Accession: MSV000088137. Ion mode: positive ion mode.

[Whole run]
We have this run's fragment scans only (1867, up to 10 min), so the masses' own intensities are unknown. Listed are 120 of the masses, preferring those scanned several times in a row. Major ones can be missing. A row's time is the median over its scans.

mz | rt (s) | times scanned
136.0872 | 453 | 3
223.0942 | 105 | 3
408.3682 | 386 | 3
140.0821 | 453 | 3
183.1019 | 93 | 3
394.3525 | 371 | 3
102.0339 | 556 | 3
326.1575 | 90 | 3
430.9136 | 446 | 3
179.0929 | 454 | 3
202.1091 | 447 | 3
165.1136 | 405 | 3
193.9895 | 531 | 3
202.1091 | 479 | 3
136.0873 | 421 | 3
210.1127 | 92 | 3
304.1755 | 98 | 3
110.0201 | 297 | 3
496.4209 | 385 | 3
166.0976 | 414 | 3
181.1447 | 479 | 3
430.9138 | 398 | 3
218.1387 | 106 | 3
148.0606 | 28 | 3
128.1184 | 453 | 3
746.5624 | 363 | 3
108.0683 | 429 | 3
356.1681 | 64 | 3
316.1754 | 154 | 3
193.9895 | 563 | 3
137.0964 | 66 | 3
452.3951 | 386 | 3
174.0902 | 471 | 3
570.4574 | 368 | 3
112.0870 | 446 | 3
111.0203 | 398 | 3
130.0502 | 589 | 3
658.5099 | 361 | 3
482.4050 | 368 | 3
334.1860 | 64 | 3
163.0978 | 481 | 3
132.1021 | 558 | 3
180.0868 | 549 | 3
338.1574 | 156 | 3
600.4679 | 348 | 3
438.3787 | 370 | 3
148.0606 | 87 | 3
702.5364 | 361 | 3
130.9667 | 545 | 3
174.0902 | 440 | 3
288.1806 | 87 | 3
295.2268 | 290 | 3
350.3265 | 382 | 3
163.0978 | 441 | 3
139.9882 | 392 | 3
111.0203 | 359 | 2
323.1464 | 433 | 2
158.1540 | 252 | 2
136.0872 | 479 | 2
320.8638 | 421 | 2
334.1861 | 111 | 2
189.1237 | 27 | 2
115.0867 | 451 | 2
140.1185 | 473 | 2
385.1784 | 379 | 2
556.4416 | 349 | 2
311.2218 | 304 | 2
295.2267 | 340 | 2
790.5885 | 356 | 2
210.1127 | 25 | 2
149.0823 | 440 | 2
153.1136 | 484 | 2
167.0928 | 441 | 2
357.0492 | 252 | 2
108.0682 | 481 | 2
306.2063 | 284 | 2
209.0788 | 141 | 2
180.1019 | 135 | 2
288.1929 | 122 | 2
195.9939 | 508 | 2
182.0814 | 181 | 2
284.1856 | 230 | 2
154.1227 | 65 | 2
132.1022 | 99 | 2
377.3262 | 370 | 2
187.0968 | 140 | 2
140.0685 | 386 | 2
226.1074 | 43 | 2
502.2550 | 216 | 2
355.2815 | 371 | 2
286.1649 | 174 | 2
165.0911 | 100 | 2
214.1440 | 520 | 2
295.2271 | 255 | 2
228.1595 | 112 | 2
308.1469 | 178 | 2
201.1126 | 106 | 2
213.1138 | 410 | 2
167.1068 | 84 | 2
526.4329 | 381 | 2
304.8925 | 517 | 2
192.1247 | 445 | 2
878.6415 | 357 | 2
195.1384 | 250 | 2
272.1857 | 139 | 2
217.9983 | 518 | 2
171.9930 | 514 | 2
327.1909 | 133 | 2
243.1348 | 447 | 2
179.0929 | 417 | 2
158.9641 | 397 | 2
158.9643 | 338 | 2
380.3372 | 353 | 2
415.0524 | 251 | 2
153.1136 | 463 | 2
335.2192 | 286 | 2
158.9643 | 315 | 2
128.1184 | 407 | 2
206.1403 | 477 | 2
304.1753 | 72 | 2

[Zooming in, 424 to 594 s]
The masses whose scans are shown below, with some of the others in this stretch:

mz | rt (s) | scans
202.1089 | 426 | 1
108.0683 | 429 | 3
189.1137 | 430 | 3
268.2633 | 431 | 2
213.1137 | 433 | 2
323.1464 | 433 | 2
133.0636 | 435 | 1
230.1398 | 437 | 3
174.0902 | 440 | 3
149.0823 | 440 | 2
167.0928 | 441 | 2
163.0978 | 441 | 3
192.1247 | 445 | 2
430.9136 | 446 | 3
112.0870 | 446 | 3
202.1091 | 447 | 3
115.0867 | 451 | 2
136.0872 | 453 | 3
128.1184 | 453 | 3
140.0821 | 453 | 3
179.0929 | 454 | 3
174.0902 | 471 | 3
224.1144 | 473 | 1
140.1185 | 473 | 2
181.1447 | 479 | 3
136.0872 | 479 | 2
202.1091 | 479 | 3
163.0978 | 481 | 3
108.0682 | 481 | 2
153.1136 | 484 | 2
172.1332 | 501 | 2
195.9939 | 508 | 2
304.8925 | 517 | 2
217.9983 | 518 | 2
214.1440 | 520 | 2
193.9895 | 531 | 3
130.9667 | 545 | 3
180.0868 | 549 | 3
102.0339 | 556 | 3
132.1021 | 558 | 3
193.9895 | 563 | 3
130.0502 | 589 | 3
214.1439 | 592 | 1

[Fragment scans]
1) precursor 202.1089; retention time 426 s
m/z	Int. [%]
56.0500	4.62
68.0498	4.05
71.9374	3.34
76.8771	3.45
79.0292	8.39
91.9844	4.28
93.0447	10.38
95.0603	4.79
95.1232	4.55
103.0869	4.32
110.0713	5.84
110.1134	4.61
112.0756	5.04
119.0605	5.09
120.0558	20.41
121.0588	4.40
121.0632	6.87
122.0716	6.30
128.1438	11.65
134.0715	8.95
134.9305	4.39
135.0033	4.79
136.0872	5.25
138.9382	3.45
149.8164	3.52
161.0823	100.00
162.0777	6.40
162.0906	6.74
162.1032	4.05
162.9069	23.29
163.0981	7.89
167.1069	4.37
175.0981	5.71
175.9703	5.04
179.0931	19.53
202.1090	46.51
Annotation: Tentative composition C10H12N5+. Confidence 0.86.
Assigned peaks: 56.0500 C3H6N+; 68.0498 C4H6N+; 79.0292 C4H3N2+; 93.0447 C5H5N2+; 95.0603 C5H7N2+; 110.0713 C5H8N3+ (loss of C5H4N2); 119.0605 C7H7N2+ (loss of C3H5N3); 120.0558 C6H6N3+ (loss of C4H6N2); 122.0716 C6H8N3+ (loss of C4H4N2); 134.0715 C7H8N3+ (loss of C3H4N2); 136.0872 C7H10N3+ (loss of C3H2N2); 161.0823 C8H9N4+ (loss of C2H3N); 162.0777 C7H8N5+ (loss of C3H4); 162.1032 C9H12N3+ (loss of CN2); 163.0981 C8H11N4+ (loss of C2HN); 175.0981 C9H11N4+ (loss of HCN); 202.1090 C10H12N5+ (precursor)

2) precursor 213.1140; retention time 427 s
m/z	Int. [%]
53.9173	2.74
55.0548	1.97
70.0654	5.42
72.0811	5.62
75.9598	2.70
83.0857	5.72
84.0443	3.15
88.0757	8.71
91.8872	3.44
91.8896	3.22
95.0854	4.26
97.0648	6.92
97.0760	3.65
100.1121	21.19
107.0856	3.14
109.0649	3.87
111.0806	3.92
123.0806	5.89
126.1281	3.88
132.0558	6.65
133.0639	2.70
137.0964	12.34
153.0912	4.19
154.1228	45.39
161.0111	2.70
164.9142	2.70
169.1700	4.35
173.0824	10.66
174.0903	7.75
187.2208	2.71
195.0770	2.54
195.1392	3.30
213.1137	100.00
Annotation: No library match. Formula: undetermined. Fragments with one fitting formula: 173.0824 C9H9N4+, 153.0912 C9H13O2+, 137.0964 C9H13O+, 132.0558 C7H6N3+, 126.1281 C8H16N+, 123.0806 C8H11O+, 111.0806 C7H11O+, 109.0649 C7H9O+, 107.0856 C8H11+, 100.1121 C6H14N+, 97.0760 C5H9N2+, 97.0648 C6H9O+, 95.0854 C7H11+, 83.0857 C6H11+, 72.0811 C4H10N+, 70.0654 C4H8N+.

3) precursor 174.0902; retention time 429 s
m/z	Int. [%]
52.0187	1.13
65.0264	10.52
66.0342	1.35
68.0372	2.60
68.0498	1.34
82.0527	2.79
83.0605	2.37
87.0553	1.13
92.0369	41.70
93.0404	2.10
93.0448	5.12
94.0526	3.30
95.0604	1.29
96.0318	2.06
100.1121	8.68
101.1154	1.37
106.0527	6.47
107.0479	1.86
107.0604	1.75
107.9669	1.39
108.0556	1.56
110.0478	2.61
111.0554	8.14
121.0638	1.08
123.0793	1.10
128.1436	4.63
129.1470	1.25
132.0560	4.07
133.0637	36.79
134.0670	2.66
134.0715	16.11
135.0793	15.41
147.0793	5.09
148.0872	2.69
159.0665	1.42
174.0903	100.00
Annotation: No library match. Formula: undetermined. Precursor loses HCN to 147.0793. Fragments with one fitting formula: 134.0715 C7H8N3+, 132.0560 C7H6N3+, 100.1121 C6H14N+.

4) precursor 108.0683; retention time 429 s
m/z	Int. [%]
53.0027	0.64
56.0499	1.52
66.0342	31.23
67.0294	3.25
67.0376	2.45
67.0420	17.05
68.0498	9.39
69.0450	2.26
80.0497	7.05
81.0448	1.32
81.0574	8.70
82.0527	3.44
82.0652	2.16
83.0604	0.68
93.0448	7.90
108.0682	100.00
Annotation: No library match. Formula: undetermined. Precursor loses HCN to 81.0574. Fragments with one fitting formula: 93.0448 C5H5N2+, 80.0497 C5H6N+, 69.0450 C3H5N2+, 68.0498 C4H6N+, 67.0294 C3H3N2+, 66.0342 C4H4N+.

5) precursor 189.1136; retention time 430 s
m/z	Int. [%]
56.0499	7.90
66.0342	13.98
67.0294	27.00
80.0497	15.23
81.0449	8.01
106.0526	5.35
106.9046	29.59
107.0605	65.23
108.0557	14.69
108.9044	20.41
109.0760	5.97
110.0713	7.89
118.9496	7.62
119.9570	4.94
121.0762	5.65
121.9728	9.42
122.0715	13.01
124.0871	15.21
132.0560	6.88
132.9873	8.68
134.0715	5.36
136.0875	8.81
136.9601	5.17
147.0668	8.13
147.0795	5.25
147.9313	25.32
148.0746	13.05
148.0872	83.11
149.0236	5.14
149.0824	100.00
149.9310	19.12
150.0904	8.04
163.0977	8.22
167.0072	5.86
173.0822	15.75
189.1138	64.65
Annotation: Tentative composition C10H13N4+. Confidence 0.69.
Assigned peaks: 56.0499 C3H6N+; 66.0342 C4H4N+; 67.0294 C3H3N2+; 80.0497 C5H6N+; 81.0449 C4H5N2+; 107.0605 C6H7N2+ (loss of C4H6N2); 108.0557 C5H6N3+ (loss of C5H7N); 109.0760 C6H9N2+ (loss of C4H4N2); 110.0713 C5H8N3+ (loss of C5H5N); 121.0762 C7H9N2+ (loss of C3H4N2); 122.0715 C6H8N3+ (loss of C4H5N); 124.0871 C6H10N3+ (loss of C4H3N); 132.0560 C7H6N3+ (loss of C3H7N); 134.0715 C7H8N3+ (loss of C3H5N); 136.0875 C7H10N3+ (loss of C3H3N); 147.0668 C7H7N4+ (loss of C3H6); 148.0746 C7H8N4+•; 148.0872 C8H10N3+ (loss of C2H3N); 149.0824 C7H9N4+ (loss of C3H4); 163.0977 C8H11N4+ (loss of C2H2); 173.0822 C9H9N4+ (loss of CH4); 189.1138 C10H13N4+ (precursor)

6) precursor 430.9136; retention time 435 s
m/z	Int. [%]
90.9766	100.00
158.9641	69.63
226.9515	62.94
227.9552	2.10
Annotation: Reads as salt cluster ion. Confidence 0.84.

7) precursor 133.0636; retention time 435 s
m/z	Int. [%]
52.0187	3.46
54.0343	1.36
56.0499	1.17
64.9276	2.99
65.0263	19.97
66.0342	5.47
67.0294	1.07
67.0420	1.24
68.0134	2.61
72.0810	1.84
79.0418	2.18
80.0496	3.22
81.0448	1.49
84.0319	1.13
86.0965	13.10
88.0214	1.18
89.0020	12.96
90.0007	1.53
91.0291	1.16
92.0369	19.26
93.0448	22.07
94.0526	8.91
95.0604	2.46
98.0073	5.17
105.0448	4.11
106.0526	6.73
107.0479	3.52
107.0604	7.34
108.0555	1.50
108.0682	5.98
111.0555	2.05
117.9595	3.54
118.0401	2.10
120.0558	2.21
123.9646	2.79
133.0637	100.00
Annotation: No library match. Formula: undetermined. Precursor loses HCN to 106.0526. Fragments with one fitting formula: 120.0558 C6H6N3+, 118.0401 C6H4N3+, 105.0448 C6H5N2+, 93.0448 C5H5N2+, 91.0291 C5H3N2+, 86.0965 C5H12N+, 72.0810 C4H10N+, 66.0342 C4H4N+. Commonly read as 86.0965 (leucine or isoleucine immonium), though other structures fit.

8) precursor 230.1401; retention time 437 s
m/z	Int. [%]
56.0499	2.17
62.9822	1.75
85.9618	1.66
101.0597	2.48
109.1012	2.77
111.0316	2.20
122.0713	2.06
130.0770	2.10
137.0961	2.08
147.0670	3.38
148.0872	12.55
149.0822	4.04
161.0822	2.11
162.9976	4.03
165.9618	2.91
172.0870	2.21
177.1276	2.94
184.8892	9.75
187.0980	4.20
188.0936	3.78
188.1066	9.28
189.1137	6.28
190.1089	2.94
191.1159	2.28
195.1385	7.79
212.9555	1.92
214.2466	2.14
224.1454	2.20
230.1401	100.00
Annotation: Tentative composition C12H16N5+. A better scan would help confirm this. Confidence 0.78.
Assigned peaks: 56.0499 C3H6N+; 109.1012 C8H13+; 122.0713 C6H8N3+; 147.0670 C7H7N4+ (loss of C5H9N); 148.0872 C8H10N3+ (loss of C4H6N2); 149.0822 C7H9N4+ (loss of C5H7N); 161.0822 C8H9N4+ (loss of C4H7N); 172.0870 C10H10N3+ (loss of C2H6N2); 187.0980 C10H11N4+ (loss of C2H5N); 188.0936 C9H10N5+ (loss of C3H6); 188.1066 C10H12N4+•; 189.1137 C10H13N4+ (loss of C2H3N); 191.1159 C9H13N5+•; 230.1401 C12H16N5+ (precursor)

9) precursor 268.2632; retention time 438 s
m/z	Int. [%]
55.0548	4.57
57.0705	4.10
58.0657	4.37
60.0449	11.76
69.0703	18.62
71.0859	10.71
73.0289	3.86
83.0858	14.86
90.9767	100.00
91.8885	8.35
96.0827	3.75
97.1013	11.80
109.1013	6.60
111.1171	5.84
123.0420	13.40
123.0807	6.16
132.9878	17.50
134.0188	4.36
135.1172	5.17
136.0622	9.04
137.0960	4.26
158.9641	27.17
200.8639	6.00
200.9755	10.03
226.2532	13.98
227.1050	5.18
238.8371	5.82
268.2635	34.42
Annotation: Tentative composition C17H34NO+. Much of the strong signal is not assigned to this ion.

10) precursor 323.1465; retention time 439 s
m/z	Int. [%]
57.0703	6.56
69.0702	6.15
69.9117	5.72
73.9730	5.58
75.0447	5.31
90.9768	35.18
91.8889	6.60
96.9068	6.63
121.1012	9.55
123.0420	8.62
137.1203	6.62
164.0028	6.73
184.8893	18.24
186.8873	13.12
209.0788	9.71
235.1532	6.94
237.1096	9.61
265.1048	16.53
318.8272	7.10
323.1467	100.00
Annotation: Tentative composition C15H24NaO6+. A better scan would help confirm this.

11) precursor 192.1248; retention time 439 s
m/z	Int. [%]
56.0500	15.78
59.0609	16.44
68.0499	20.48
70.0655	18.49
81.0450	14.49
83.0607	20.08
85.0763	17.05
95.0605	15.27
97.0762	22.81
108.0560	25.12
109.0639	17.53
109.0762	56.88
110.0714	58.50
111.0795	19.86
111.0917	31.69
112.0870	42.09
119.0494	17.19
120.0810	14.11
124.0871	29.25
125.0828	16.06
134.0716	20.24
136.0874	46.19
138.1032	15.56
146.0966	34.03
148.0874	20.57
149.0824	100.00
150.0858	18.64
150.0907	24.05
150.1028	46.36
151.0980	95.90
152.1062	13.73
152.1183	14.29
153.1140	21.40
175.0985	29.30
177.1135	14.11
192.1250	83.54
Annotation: Tentative composition C9H14N5+. Confidence 0.88.
Assigned peaks: 56.0500 C3H6N+; 59.0609 C2H7N2+; 68.0499 C4H6N+; 70.0655 C4H8N+; 81.0450 C4H5N2+; 83.0607 C4H7N2+; 85.0763 C4H9N2+; 95.0605 C5H7N2+ (loss of C4H7N3); 97.0762 C5H9N2+ (loss of C4H5N3); 108.0560 C5H6N3+ (loss of C4H8N2); 109.0639 C5H7N3+•; 109.0762 C6H9N2+ (loss of C3H5N3); 110.0714 C5H8N3+ (loss of C4H6N2); 111.0917 C6H11N2+ (loss of C3H3N3); 112.0870 C5H10N3+ (loss of C4H4N2); 124.0871 C6H10N3+ (loss of C3H4N2); 125.0828 C5H9N4+ (loss of C4H5N); 134.0716 C7H8N3+ (loss of C2H6N2); 136.0874 C7H10N3+ (loss of C2H4N2); 138.1032 C7H12N3+ (loss of C2H2N2); 148.0874 C8H10N3+ (loss of CH4N2); 149.0824 C7H9N4+ (loss of C2H5N); 150.0907 C7H10N4+•; 150.1028 C8H12N3+ (loss of CH2N2); 151.0980 C7H11N4+ (loss of C2H3N); 152.1183 C8H14N3+ (loss of CN2); 153.1140 C7H13N4+ (loss of C2HN); 175.0985 C9H11N4+ (loss of NH3); 192.1250 C9H14N5+ (precursor)

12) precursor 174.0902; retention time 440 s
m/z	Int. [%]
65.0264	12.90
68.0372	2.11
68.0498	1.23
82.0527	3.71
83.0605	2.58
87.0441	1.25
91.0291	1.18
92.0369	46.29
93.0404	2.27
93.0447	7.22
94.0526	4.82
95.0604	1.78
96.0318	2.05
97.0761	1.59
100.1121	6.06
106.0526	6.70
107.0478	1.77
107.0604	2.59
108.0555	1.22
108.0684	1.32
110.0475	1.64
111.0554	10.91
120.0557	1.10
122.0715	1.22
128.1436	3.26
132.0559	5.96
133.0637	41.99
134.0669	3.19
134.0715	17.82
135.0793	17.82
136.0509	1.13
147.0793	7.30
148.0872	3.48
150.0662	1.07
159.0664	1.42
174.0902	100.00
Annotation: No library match. Formula: undetermined. Precursor loses HCN to 147.0793. Fragments with one fitting formula: 134.0715 C7H8N3+, 132.0559 C7H6N3+, 107.0604 C6H7N2+, 100.1121 C6H14N+.

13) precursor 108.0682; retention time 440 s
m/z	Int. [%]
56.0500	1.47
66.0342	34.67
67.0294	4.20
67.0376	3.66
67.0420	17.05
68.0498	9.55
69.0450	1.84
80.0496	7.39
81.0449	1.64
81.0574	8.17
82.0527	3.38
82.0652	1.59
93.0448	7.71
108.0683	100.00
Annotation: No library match. Formula: undetermined. Precursor loses HCN to 81.0574. Fragments with one fitting formula: 93.0448 C5H5N2+, 80.0496 C5H6N+, 69.0450 C3H5N2+, 68.0498 C4H6N+, 67.0294 C3H3N2+, 66.0342 C4H4N+.

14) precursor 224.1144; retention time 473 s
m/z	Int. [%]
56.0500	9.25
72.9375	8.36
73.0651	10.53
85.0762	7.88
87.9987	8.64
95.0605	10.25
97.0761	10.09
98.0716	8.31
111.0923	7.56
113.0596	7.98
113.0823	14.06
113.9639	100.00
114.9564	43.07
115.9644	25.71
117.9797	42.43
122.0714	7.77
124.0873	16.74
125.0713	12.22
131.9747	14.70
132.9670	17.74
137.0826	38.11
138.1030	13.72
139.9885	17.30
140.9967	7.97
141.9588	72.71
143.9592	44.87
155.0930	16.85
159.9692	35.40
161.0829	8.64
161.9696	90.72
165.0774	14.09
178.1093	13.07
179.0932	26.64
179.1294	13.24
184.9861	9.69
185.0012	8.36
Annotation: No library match. Formula: undetermined. Precursor loses CH3NO to 179.0932, CH2O2 to 178.1093. Fragments with one fitting formula: 155.0930 C6H11N4O+, 138.1030 C7H12N3+, 137.0826 C6H9N4+, 125.0713 C6H9N2O+, 124.0873 C6H10N3+, 122.0714 C6H8N3+, 113.0823 C4H9N4+, 111.0923 C6H11N2+, 98.0716 C4H8N3+, 97.0761 C5H9N2+, 95.0605 C5H7N2+, 85.0762 C4H9N2+, 73.0651 C4H9O+, 56.0500 C3H6N+.

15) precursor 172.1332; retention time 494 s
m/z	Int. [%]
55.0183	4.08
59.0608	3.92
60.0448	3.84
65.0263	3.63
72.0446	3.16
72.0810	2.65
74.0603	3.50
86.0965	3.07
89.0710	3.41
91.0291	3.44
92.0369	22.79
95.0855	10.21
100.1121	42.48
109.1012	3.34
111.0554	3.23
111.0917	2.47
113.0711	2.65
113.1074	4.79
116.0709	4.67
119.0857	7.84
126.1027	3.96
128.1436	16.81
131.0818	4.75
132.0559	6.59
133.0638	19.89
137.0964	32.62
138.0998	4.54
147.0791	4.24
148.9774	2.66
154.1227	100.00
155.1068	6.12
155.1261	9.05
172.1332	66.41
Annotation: Likely gabapentin, NCC1(CC(=O)O)CCCCC1 or a close isomer (C9H17NO2, [M+H]+). Confidence 0.75.
Assigned peaks: 55.0183 C3H3O+; 95.0855 C7H11+ (loss of C2H7NO2); 100.1121 C6H14N+ (loss of C3H4O2); 116.0709 C5H10NO2+ (loss of C4H8); 119.0857 C9H11+ (loss of 2 H2O + NH3); 128.1436 C8H18N+ (loss of CO2); 137.0964 C9H13O+ (loss of H2O + NH3); 154.1227 C9H16NO+ (loss of H2O); 155.1068 C9H15O2+ (loss of NH3); 172.1332 C9H18NO2+ (precursor)
Chance of each structure for C9H17NO2 [M+H]+: gabapentin, NCC1(CC(=O)O)CCCCC1 0.30; none of these 0.70

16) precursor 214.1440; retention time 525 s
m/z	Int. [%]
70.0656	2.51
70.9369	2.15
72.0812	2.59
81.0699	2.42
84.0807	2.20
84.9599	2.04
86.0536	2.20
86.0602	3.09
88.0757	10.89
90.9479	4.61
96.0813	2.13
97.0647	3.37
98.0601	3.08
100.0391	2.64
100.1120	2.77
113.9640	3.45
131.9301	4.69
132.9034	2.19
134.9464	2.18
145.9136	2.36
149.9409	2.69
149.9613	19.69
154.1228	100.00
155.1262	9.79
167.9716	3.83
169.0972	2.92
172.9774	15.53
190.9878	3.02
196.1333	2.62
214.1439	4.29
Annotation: C11H20NO3+; most likely C11H19NO3 as [M+H]+. No structure assigned. Confidence 0.81.
Assigned peaks: 88.0757 C4H10NO+; 154.1228 C9H16NO+ (loss of C2H4O2); 214.1439 C11H20NO3+ (precursor)

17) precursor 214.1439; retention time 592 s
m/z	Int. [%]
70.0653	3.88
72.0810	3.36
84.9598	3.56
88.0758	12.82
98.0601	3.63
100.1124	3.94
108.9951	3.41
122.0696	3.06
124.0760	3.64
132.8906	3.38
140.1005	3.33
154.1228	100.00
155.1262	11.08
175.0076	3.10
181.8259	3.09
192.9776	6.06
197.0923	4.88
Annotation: C11H20NO3+; most likely C11H19NO3 as [M+H]+. No structure assigned. Confidence 0.81.
Assigned peaks: 88.0758 C4H10NO+; 154.1228 C9H16NO+ (loss of C2H4O2)

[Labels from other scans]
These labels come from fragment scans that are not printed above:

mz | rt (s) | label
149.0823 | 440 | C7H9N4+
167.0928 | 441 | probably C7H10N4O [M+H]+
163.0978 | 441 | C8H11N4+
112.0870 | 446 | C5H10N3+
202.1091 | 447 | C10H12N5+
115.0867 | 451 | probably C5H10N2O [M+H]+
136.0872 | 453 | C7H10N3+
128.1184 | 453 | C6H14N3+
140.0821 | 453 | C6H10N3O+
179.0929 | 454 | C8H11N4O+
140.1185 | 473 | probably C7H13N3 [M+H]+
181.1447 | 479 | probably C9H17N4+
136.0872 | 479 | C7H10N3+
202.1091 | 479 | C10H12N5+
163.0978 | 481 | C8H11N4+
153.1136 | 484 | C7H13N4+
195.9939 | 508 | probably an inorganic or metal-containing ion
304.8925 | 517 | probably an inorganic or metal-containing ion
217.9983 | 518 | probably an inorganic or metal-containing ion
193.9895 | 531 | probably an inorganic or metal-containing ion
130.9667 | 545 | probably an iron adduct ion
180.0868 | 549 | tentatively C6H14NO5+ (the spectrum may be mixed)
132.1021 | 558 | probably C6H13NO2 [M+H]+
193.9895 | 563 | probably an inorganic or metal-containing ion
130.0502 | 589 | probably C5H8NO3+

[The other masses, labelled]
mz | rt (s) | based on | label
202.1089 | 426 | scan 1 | tentatively C10H12N5+
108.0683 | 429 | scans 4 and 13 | unlabelled
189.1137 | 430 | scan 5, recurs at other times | tentatively C10H13N4+ (perhaps background, or a peak's tail)
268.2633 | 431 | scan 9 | tentatively C17H34NO+ (the spectrum may be mixed)
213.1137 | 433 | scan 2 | unlabelled
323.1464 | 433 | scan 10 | tentatively C15H24NaO6+
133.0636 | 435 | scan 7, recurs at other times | unlabelled (perhaps background, or a peak's tail)
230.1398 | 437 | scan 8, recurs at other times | tentatively C12H16N5+ (perhaps background, or a peak's tail)
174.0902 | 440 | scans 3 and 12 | unlabelled
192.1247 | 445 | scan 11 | tentatively C9H14N5+
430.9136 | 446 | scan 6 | probably a salt cluster ion
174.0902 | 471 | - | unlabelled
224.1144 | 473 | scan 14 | unlabelled
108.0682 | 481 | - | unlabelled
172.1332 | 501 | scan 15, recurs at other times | likely gabapentin or an isomer, C9H17NO2 [M+H]+ (perhaps background, or a peak's tail)
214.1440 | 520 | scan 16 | probably C11H19NO3 [M+H]+
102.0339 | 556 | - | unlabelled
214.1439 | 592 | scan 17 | probably C11H19NO3 [M+H]+